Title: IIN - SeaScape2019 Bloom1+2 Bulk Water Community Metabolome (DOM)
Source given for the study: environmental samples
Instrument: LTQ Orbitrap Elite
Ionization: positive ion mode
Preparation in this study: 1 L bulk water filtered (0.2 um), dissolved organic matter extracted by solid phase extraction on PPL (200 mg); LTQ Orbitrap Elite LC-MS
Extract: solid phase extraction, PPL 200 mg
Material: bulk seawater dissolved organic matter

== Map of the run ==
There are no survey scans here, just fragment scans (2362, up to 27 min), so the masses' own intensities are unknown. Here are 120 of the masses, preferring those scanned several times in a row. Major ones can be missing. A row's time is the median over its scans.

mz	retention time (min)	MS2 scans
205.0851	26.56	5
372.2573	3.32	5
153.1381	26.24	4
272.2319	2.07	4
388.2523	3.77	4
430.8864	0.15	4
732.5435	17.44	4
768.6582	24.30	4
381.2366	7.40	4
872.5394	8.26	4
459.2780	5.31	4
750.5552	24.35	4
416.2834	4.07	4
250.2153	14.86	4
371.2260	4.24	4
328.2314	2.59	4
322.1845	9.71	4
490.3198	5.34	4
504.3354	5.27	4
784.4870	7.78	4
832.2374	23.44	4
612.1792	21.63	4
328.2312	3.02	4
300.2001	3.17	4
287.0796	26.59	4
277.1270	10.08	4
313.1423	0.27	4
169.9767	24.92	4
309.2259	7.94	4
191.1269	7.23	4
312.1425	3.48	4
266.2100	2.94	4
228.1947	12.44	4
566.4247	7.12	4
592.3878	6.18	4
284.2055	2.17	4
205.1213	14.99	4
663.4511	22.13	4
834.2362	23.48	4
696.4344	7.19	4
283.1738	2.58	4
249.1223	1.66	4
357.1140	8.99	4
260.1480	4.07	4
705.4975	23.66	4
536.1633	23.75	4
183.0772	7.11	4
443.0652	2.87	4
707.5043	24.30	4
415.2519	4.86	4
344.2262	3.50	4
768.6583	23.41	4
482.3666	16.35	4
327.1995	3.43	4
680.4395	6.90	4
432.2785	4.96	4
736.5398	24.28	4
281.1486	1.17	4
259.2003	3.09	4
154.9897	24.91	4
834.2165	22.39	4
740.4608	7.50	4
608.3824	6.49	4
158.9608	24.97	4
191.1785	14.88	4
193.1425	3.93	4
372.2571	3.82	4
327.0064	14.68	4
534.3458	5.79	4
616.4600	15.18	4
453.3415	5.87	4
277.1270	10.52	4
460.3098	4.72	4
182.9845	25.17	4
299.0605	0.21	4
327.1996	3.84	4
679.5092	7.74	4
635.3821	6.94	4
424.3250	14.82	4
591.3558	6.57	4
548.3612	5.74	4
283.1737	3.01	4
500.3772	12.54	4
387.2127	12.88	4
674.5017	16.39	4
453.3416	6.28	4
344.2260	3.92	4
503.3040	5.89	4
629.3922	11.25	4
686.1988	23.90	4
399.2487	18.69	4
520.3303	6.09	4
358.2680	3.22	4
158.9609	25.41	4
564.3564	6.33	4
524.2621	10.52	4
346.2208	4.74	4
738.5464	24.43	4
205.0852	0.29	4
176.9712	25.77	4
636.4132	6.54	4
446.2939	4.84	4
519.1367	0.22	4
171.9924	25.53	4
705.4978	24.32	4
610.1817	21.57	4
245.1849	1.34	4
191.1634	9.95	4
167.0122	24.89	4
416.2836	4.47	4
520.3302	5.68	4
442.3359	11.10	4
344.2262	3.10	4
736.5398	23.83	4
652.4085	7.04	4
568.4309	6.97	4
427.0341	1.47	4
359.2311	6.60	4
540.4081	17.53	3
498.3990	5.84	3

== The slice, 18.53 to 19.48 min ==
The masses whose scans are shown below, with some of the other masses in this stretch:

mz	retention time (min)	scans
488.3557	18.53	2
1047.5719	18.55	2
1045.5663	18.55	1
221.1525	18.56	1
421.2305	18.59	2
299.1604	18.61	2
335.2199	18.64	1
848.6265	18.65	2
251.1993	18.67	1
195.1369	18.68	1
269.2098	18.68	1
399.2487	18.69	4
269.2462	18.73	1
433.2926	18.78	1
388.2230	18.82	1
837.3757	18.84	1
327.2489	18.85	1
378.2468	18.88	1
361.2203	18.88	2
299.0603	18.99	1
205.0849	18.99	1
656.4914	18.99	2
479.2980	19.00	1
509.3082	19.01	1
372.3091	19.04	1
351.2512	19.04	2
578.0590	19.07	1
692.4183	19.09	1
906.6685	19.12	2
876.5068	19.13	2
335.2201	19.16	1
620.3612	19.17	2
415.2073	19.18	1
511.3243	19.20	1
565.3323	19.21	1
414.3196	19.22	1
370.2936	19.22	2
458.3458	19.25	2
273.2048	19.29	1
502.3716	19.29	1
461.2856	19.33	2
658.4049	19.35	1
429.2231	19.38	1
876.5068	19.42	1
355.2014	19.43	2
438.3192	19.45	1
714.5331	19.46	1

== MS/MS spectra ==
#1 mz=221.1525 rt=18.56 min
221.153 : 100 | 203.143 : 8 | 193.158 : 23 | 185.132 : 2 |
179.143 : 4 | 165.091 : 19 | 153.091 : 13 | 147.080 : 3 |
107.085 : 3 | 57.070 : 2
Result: The ion is C14H21O2+. Estimated probability 1.00.
Annotated peaks: 57.070 C4H9+; 107.085 C8H11+; 147.080 C10H11O+; 153.091 C9H13O2+; 165.091 C10H13O2+; 179.143 C12H19O+; 185.132 C14H17+; 193.158 C13H21O+; 203.143 C14H19O+; 221.153 C14H21O2+ (precursor)

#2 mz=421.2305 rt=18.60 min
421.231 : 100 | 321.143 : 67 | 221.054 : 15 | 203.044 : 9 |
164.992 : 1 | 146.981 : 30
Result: C18H39NaO7P+; most likely C18H39O7P as [M+Na]+. No structure assigned. Estimated probability 1.00.
Annotated peaks: 146.981 C2H5NaO4P+; 203.044 C6H13NaO4P+; 221.054 C6H15NaO5P+; 321.143 C12H27NaO6P+; 421.231 C18H39NaO7P+ (precursor)
Candidates for C18H39O7P [M+Na]+, with the chance of each: Tri(butoxyethyl)phosphate, CCCCOCCOP(=O)(OCCOCCCC)OCCOCCCC, p=17%; not listed, p=83%

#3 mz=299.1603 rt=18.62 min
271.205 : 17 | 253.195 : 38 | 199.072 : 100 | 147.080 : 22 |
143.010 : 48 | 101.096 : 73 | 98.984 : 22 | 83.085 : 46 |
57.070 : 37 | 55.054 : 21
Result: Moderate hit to Bis(2-butoxyethyl) hydrogen phosphate, P(=O)(O)(OCCOCCCC)OCCOCCCC; C12H27O6P as [M+H]+. The formula is firmer than the structure.
Annotated peaks: 55.054 C4H7+; 57.070 C4H9+; 83.085 C6H11+; 98.984 H4O4P+; 101.096 C6H13O+; 143.010 C2H8O5P+; 199.072 C6H16O5P+

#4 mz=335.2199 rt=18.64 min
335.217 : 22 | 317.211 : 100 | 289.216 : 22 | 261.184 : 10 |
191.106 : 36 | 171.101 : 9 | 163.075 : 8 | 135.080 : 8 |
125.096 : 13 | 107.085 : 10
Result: C20H31O4+; most likely C20H30O4 as [M+H]+. No structure assigned. Estimated probability 0.84.
Annotated peaks: 107.085 C8H11+; 125.096 C8H13O+; 135.080 C9H11O+; 163.075 C10H11O2+; 171.101 C9H15O3+; 191.106 C12H15O2+; 261.184 C17H25O2+; 289.216 C19H29O2+; 317.211 C20H29O3+; 335.217 C20H31O4+ (precursor)

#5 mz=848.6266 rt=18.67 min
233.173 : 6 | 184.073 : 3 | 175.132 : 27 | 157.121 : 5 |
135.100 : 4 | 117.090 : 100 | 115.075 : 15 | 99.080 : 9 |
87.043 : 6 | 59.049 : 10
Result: Likely CC(O)COC(C)COC(C)COC(C)COC(C)COC(C)COC(C)COC(C)COC(C)COC(C)COC(C)COC(C)COC(C)COC(C)CO (C42H86O15, [M+NH4]+). Estimated probability 0.78.
Annotated peaks: 59.049 C3H7O+; 87.043 C4H7O2+; 99.080 C6H11O+; 115.075 C6H11O2+; 117.090 C6H13O2+; 157.121 C9H17O2+; 175.132 C9H19O3+; 233.173 C12H25O4+
Candidates for C42H86O15 [M+NH4]+, with the chance of each: CC(O)COC(C)COC(C)COC(C)COC(C)COC(C)COC(C)COC(C)COC(C)COC(C)COC(C)COC(C)COC(C)COC(C)CO, p=78%; not listed, p=22%

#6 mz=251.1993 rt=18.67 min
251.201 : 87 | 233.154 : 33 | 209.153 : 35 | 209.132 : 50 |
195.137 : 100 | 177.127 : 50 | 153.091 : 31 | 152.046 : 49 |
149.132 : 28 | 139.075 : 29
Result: The ion is C16H27O2+. Estimated probability 0.99.
Annotated peaks: 139.075 C8H11O2+; 149.132 C11H17+; 153.091 C9H13O2+; 177.127 C12H17O+; 195.137 C12H19O2+; 209.153 C13H21O2+; 251.201 C16H27O2+ (precursor)

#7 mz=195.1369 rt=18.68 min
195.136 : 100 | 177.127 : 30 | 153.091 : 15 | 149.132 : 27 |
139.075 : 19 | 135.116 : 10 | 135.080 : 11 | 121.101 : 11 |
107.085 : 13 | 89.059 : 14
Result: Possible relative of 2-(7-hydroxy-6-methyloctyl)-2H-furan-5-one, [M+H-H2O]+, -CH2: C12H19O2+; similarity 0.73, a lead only. Precursor loses H2O to 177.127, C3H6 to 153.091, CH2O2 to 149.132, C4H8 to 139.075. Low-mass fragments fit 149.132 C11H17+, 135.116 C10H15+, 135.080 C9H11O+, 121.101 C9H13+, 107.085 C8H11+, 89.059 C4H9O2+. Possible markers: 89.059 (polyethylene glycol unit).

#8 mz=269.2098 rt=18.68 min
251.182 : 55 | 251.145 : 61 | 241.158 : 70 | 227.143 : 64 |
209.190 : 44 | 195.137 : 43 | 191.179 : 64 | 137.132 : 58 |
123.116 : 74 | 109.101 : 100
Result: The ion is C16H29O3+. Estimated probability 0.99.
Annotated peaks: 109.101 C8H13+; 123.116 C9H15+; 137.132 C10H17+; 191.179 C14H23+; 195.137 C12H19O2+; 209.190 C14H25O+
Candidates for C16H28O3 [M+H]+, with the chance of each: NP45, CC1(C)CCCC2(C)C1CCC(C)(O)C2CC(=O)O, p=14%; not listed, p=86%

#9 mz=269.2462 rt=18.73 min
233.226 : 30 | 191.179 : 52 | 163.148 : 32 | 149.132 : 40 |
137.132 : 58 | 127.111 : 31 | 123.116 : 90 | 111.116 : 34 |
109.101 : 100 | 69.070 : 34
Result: C17H33O2+; most likely C17H32O2 as [M+H]+. No structure assigned. Estimated probability 0.85.
Annotated peaks: 69.070 C5H9+; 109.101 C8H13+; 111.116 C8H15+; 123.116 C9H15+; 127.111 C8H15O+; 137.132 C10H17+; 191.179 C14H23+; 233.226 C17H29+
Candidates for C17H32O2 [M+H]+, with the chance of each: CC(O)CC1C(C)(O)CCC2C(C)(C)CCCC21C, p=16%; not listed, p=84%

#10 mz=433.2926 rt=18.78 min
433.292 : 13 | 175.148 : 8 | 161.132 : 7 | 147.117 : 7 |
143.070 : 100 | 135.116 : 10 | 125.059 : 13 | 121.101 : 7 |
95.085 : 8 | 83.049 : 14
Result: The ion is C26H41O5+. Estimated probability 1.00.
Annotated peaks: 83.049 C5H7O+; 95.085 C7H11+; 121.101 C9H13+; 125.059 C7H9O2+; 135.116 C10H15+; 143.070 C7H11O3+; 147.117 C11H15+; 161.132 C12H17+; 175.148 C13H19+; 433.292 C26H41O5+ (precursor)

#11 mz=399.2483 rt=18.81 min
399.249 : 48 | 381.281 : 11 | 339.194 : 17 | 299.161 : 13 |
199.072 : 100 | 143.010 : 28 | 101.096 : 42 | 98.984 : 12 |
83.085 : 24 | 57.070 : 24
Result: [M+H]+ of C18H39O7P. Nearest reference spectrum Tri(butoxyethyl)phosphate, CCCCOCCOP(=O)(OCCOCCCC)OCCOCCCC; the fit is partial, so an isomer is as likely.
Annotated peaks: 57.070 C4H9+; 83.085 C6H11+; 98.984 H4O4P+; 101.096 C6H13O+; 143.010 C2H8O5P+; 199.072 C6H16O5P+; 299.161 C12H28O6P+; 399.249 C18H40O7P+ (precursor)

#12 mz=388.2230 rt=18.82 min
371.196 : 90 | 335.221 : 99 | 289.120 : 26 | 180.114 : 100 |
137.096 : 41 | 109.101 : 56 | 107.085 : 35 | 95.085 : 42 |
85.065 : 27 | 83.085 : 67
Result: Precursor loses NH3 to 371.196. Low-mass fragments fit 137.096 C9H13O+, 109.101 C8H13+, 107.085 C8H11+, 95.085 C7H11+, 85.065 C5H9O+, 83.085 C6H11+.

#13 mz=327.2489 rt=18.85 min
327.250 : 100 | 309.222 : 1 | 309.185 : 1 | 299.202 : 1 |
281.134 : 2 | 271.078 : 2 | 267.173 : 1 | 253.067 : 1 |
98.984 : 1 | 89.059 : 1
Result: Low-mass fragments fit 89.059 C4H9O2+. Possible markers: 89.059 (polyethylene glycol unit).

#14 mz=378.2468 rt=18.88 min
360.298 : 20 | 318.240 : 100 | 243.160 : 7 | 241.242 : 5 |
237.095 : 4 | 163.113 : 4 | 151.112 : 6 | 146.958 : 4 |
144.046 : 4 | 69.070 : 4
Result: Tentatively Tributyl citrate, CCCCOC(=O)CC(O)(CC(=O)OCCCC)C(=O)OCCCC or a related isomer (C18H32O7, [M+NH4]+). This ion alone may not settle the call. Estimated probability 0.53.
Annotated peaks: 69.070 C5H9+; 151.112 C10H15O+

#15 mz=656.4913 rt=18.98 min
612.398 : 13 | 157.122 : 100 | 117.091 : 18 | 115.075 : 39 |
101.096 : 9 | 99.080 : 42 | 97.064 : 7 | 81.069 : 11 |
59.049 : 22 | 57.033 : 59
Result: C33H70NO11+; most likely C33H66O11 as [M+NH4]+. No structure assigned. Estimated probability 0.94.
Annotated peaks: 57.033 C3H5O+; 59.049 C3H7O+; 81.069 C6H9+; 97.064 C6H9O+; 99.080 C6H11O+; 101.096 C6H13O+; 115.075 C6H11O2+; 117.091 C6H13O2+; 157.122 C9H17O2+
Candidates for C33H66O11 [M+NH4]+, with the chance of each: C=CCOCC(C)OCC(C)OCC(C)OCC(C)OCC(C)OCC(C)OCC(C)OCC(C)OCC(C)OCC(C)O (in silico), p=10%; C=CCOC(C)COC(C)COC(C)COC(C)COC(C)COC(C)COC(C)COC(C)COC(C)COC(C)CO (in silico), p=8%; CCC(C)(C)C(=O)OCC(C)OCC(C)OCC(C)OCC(C)OCC(C)OCC(C)OCC(C)OCC(C)OCC(C)O, p=3%; C=CCOCCCOCCCOCCCOCCCOCCCOCCCOCCCOCCCOCCCOCC(C)O, p=3%; not listed, p=76%

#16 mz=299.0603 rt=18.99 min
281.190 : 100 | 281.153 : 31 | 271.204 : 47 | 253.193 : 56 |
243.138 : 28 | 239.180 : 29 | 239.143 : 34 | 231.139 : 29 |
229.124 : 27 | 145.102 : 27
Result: Unassigned.

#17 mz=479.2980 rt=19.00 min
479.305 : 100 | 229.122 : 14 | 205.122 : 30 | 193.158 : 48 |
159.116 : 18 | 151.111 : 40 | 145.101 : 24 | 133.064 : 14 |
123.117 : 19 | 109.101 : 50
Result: Low-mass fragments fit 159.116 C12H15+, 151.111 C10H15O+, 145.101 C11H13+, 123.117 C9H15+, 109.101 C8H13+.

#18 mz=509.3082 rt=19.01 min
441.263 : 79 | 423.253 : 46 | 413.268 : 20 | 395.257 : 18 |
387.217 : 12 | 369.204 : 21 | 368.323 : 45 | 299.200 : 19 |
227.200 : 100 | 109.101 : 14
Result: C28H45O8+; most likely C28H44O8 as [M+H]+. No structure assigned. Estimated probability 0.90.
Annotated peaks: 109.101 C8H13+; 227.200 C14H27O2+; 299.200 C20H27O2+; 395.257 C26H35O3+; 413.268 C26H37O4+; 423.253 C27H35O4+; 441.263 C27H37O5+

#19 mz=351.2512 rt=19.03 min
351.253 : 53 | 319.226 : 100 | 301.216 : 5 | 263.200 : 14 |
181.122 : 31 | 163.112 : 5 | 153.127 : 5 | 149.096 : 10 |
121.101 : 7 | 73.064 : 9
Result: C21H35O4+; most likely C21H34O4 as [M+H]+. No structure assigned. Estimated probability 0.73.
Annotated peaks: 73.064 C4H9O+; 121.101 C9H13+; 149.096 C10H13O+; 153.127 C10H17O+; 163.112 C11H15O+; 181.122 C11H17O2+; 263.200 C17H27O2+; 301.216 C20H29O2+; 319.226 C20H31O3+; 351.253 C21H35O4+ (precursor)

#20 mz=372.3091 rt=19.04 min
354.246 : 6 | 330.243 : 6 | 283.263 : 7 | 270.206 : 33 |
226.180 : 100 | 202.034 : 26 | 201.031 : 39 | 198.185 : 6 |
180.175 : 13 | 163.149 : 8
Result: The ion is C21H42NO4+. Estimated probability 0.98.
Annotated peaks: 163.149 C12H19+; 180.175 C12H22N+; 198.185 C12H24NO+; 226.180 C13H24NO2+; 270.206 C15H28NO3+; 283.263 C18H35O2+

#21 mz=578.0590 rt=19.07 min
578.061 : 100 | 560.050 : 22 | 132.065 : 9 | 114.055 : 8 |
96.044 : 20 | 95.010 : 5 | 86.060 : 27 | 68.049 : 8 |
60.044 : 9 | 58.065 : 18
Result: Ranked ion formulas (unconfirmed): C18H21NNaO19+, score 0.10. Precursor loses H2O to 560.050. Low-mass fragments fit 132.065 C5H10NO3+, 114.055 C5H8NO2+, 96.044 C5H6NO+, 86.060 C4H8NO+, 68.049 C4H6N+, 60.044 C2H6NO+, 58.065 C3H8N+.

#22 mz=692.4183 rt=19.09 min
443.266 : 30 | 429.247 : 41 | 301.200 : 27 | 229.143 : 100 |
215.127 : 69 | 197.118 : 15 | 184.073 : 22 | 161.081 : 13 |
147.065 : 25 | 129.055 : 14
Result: Low-mass fragments fit 161.081 C8H9N4+, 147.065 C6H11O4+, 129.055 C6H9O3+.

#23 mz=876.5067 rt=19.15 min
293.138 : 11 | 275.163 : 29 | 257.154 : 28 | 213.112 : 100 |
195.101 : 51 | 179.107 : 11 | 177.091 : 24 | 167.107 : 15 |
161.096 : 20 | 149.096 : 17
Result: Formula C47H70O14, ion [M+NH4]+. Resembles pectenotoxin 2 (CC1=CC(C)CC2(C)CCC(O2)C23CCC(C)(CC(O2)C2OC(C)(CC2=O)C(O)C2CCC4(CCCC(O4)C(C)C(=O)OC4CC(C5(O)OCCC(C)C5O)OC4C=C1)O2)O3) but not peak for peak; possibly an isomer.
Annotated peaks: 149.096 C10H13O+; 161.096 C11H13O+; 167.107 C10H15O2+; 177.091 C11H13O2+; 179.107 C11H15O2+; 195.101 C11H15O3+; 213.112 C11H17O4+; 257.154 C17H21O2+; 275.163 C17H23O3+; 293.138 C16H21O5+

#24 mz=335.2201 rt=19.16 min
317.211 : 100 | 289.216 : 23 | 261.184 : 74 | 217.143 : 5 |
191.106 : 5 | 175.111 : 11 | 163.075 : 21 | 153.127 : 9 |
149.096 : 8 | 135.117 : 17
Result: The ion is C20H31O4+. Estimated probability 1.00.
Annotated peaks: 135.117 C10H15+; 149.096 C10H13O+; 153.127 C10H17O+; 163.075 C10H11O2+; 175.111 C12H15O+; 191.106 C12H15O2+; 217.143 C11H21O4+; 261.184 C17H25O2+; 289.216 C19H29O2+; 317.211 C20H29O3+

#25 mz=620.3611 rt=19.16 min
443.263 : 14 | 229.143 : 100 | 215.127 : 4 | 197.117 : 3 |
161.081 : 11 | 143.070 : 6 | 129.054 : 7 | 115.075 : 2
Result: C30H54NO12+; most likely C30H50O12 as [M+NH4]+. No structure assigned. Estimated probability 0.97.
Annotated peaks: 129.054 C6H9O3+; 143.070 C7H11O3+; 161.081 C7H13O4+; 215.127 C11H19O4+; 229.143 C12H21O4+; 443.263 C23H39O8+

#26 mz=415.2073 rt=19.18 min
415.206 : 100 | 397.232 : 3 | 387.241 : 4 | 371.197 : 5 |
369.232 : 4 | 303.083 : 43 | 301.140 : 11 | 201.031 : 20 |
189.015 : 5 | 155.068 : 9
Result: C22H32NaO6+; most likely C22H32O6 as [M+Na]+. No structure assigned. Estimated probability 0.83.
Annotated peaks: 155.068 C6H12NaO3+; 189.015 C8H6NaO4+; 301.140 C16H22NaO4+; 303.083 C14H16NaO6+; 415.206 C22H32NaO6+ (precursor)
Candidates for C22H32O6 [M+Na]+, with the chance of each: CCCCCCCCOC(=O)c1ccccc1C(=O)OCCCCCC(=O)O (in silico), p=15%; not listed, p=85%

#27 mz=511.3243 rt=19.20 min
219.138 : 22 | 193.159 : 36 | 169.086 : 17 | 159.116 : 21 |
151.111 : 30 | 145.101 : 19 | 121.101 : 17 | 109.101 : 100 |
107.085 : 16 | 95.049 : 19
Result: C28H47O8+; most likely C28H46O8 as [M+H]+. No structure assigned. Estimated probability 0.90.
Annotated peaks: 95.049 C6H7O+; 107.085 C8H11+; 109.101 C8H13+; 121.101 C9H13+; 145.101 C11H13+; 151.111 C10H15O+; 159.116 C12H15+; 169.086 C9H13O3+; 193.159 C13H21O+; 219.138 C14H19O2+

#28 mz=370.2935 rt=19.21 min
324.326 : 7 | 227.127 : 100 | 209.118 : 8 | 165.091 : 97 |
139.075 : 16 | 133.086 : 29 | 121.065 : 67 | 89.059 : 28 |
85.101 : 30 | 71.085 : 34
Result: C21H40NO4+; most likely C21H36O4 as [M+NH4]+. No structure assigned. Estimated probability 0.97.
Annotated peaks: 71.085 C5H11+; 85.101 C6H13+; 121.065 C8H9O+; 139.075 C8H11O2+; 165.091 C10H13O2+; 227.127 C12H19O4+
Candidates for C21H36O4 [M+NH4]+, with the chance of each: CCCCCCC(C)(C)c1ccc(OCCOCCOCCO)cc1, p=29%; not listed, p=71%

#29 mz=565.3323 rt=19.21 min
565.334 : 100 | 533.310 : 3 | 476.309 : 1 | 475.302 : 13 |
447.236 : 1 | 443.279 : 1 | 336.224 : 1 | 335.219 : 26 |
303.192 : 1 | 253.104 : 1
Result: C29H50NaO9+; most likely C29H50O9 as [M+Na]+. No structure assigned. Estimated probability 0.98.
Annotated peaks: 253.104 C11H18NaO5+; 303.192 C17H28NaO3+; 335.219 C18H32NaO4+; 475.302 C26H44NaO6+; 565.334 C29H50NaO9+ (precursor)

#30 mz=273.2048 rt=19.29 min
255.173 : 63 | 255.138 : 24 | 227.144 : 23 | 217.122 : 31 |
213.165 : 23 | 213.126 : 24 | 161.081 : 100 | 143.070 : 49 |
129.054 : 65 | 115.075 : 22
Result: C15H29O4+; most likely C15H28O4 as [M+H]+. No structure assigned.

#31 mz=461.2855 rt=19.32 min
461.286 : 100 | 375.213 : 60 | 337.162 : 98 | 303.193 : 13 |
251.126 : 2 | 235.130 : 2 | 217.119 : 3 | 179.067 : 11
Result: C25H42NaO6+; most likely C25H42O6 as [M+Na]+. No structure assigned. Estimated probability 0.94.
Annotated peaks: 179.067 C8H12NaO3+; 303.193 C17H28NaO3+; 337.162 C16H26NaO6+; 375.213 C20H32NaO5+; 461.286 C25H42NaO6+ (precursor)
Candidates for C25H42O6 [M+Na]+, with the chance of each: Herboxidiene, COC(C(C)O)C(C)C1OC1(C)CC(C)C=CC=C(C)C1OC(CC(=O)O)CCC1C, p=11%; not listed, p=89%

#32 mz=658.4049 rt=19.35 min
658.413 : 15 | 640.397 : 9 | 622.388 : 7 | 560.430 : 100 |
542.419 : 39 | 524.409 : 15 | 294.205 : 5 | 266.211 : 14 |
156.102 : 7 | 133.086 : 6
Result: Precursor loses H3PO4 to 560.430. Low-mass fragments fit 156.102 C8H14NO2+, 133.086 C6H13O3+.

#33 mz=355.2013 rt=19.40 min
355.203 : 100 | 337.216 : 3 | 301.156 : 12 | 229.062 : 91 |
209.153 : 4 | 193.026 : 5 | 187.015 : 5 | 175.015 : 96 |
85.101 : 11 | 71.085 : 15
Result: C19H32O4P+; most likely C19H31O4P as [M+H]+. No structure assigned. Estimated probability 0.90.
Annotated peaks: 71.085 C5H11+; 85.101 C6H13+; 175.015 C6H8O4P+; 187.015 C7H8O4P+; 229.062 C10H14O4P+; 301.156 C15H26O4P+; 355.203 C19H32O4P+ (precursor)

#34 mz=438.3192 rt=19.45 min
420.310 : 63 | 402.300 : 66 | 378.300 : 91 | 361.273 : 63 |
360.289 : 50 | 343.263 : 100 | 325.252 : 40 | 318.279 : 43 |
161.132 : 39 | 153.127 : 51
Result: The ion is C25H44NO5+. Estimated probability 0.99.
Annotated peaks: 153.127 C10H17O+; 161.132 C12H17+; 318.279 C21H36NO+; 325.252 C23H33O+; 343.263 C23H35O2+; 360.289 C23H38NO2+; 361.273 C23H37O3+; 378.300 C23H40NO3+; 402.300 C25H40NO3+; 420.310 C25H42NO4+

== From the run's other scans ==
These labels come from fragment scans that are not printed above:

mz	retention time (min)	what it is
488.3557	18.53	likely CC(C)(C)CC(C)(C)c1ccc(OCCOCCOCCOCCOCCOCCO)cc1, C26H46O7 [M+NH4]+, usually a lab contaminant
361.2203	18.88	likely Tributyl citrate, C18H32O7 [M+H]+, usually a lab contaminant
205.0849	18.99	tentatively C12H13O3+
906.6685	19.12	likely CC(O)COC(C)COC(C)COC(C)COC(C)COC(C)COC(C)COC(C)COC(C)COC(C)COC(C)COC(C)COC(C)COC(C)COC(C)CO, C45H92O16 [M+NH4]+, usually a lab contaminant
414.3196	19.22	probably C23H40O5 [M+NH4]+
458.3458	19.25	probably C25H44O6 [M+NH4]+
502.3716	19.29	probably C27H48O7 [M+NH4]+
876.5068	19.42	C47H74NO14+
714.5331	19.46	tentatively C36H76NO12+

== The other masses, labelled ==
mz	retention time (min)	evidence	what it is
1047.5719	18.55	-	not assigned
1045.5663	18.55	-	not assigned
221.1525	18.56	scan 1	C14H21O2+
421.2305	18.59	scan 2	probably C18H39O7P [M+Na]+
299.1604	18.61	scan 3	tentatively Bis(2-butoxyethyl) hydrogen phosphate or an isomer, C12H27O6P [M+H]+, usually a lab contaminant
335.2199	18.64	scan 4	probably C20H30O4 [M+H]+
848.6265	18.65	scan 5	likely CC(O)COC(C)COC(C)COC(C)COC(C)COC(C)COC(C)COC(C)COC(C)COC(C)COC(C)COC(C)COC(C)COC(C)CO, C42H86O15 [M+NH4]+, usually a lab contaminant
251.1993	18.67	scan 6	C16H27O2+
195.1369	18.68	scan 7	not assigned
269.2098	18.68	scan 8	C16H29O3+
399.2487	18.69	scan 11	tentatively Tri(butoxyethyl)phosphate or an isomer, C18H39O7P [M+H]+, usually a lab contaminant
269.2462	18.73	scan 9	probably C17H32O2 [M+H]+
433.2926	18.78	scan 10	C26H41O5+
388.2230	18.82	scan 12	not assigned
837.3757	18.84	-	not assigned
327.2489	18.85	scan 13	not assigned
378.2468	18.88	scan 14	tentatively Tributyl citrate or an isomer, C18H32O7 [M+NH4]+, usually a lab contaminant
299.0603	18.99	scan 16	not assigned
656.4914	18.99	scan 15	probably C33H66O11 [M+NH4]+
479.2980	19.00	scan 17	not assigned
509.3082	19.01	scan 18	probably C28H44O8 [M+H]+
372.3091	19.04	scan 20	C21H42NO4+
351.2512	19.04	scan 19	probably C21H34O4 [M+H]+
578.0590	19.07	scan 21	not assigned
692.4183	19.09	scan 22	not assigned
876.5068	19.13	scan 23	tentatively pectenotoxin 2 or an isomer, C47H70O14 [M+NH4]+
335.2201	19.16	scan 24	C20H31O4+
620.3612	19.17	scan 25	probably C30H50O12 [M+NH4]+
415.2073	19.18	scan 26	probably C22H32O6 [M+Na]+
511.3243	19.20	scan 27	probably C28H46O8 [M+H]+
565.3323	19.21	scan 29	probably C29H50O9 [M+Na]+
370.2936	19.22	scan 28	probably C21H36O4 [M+NH4]+
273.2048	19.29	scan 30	probably C15H28O4 [M+H]+
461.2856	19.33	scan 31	probably C25H42O6 [M+Na]+
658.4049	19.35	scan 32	not assigned
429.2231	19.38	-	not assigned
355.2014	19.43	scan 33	probably C19H31O4P [M+H]+
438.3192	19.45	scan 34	C25H44NO5+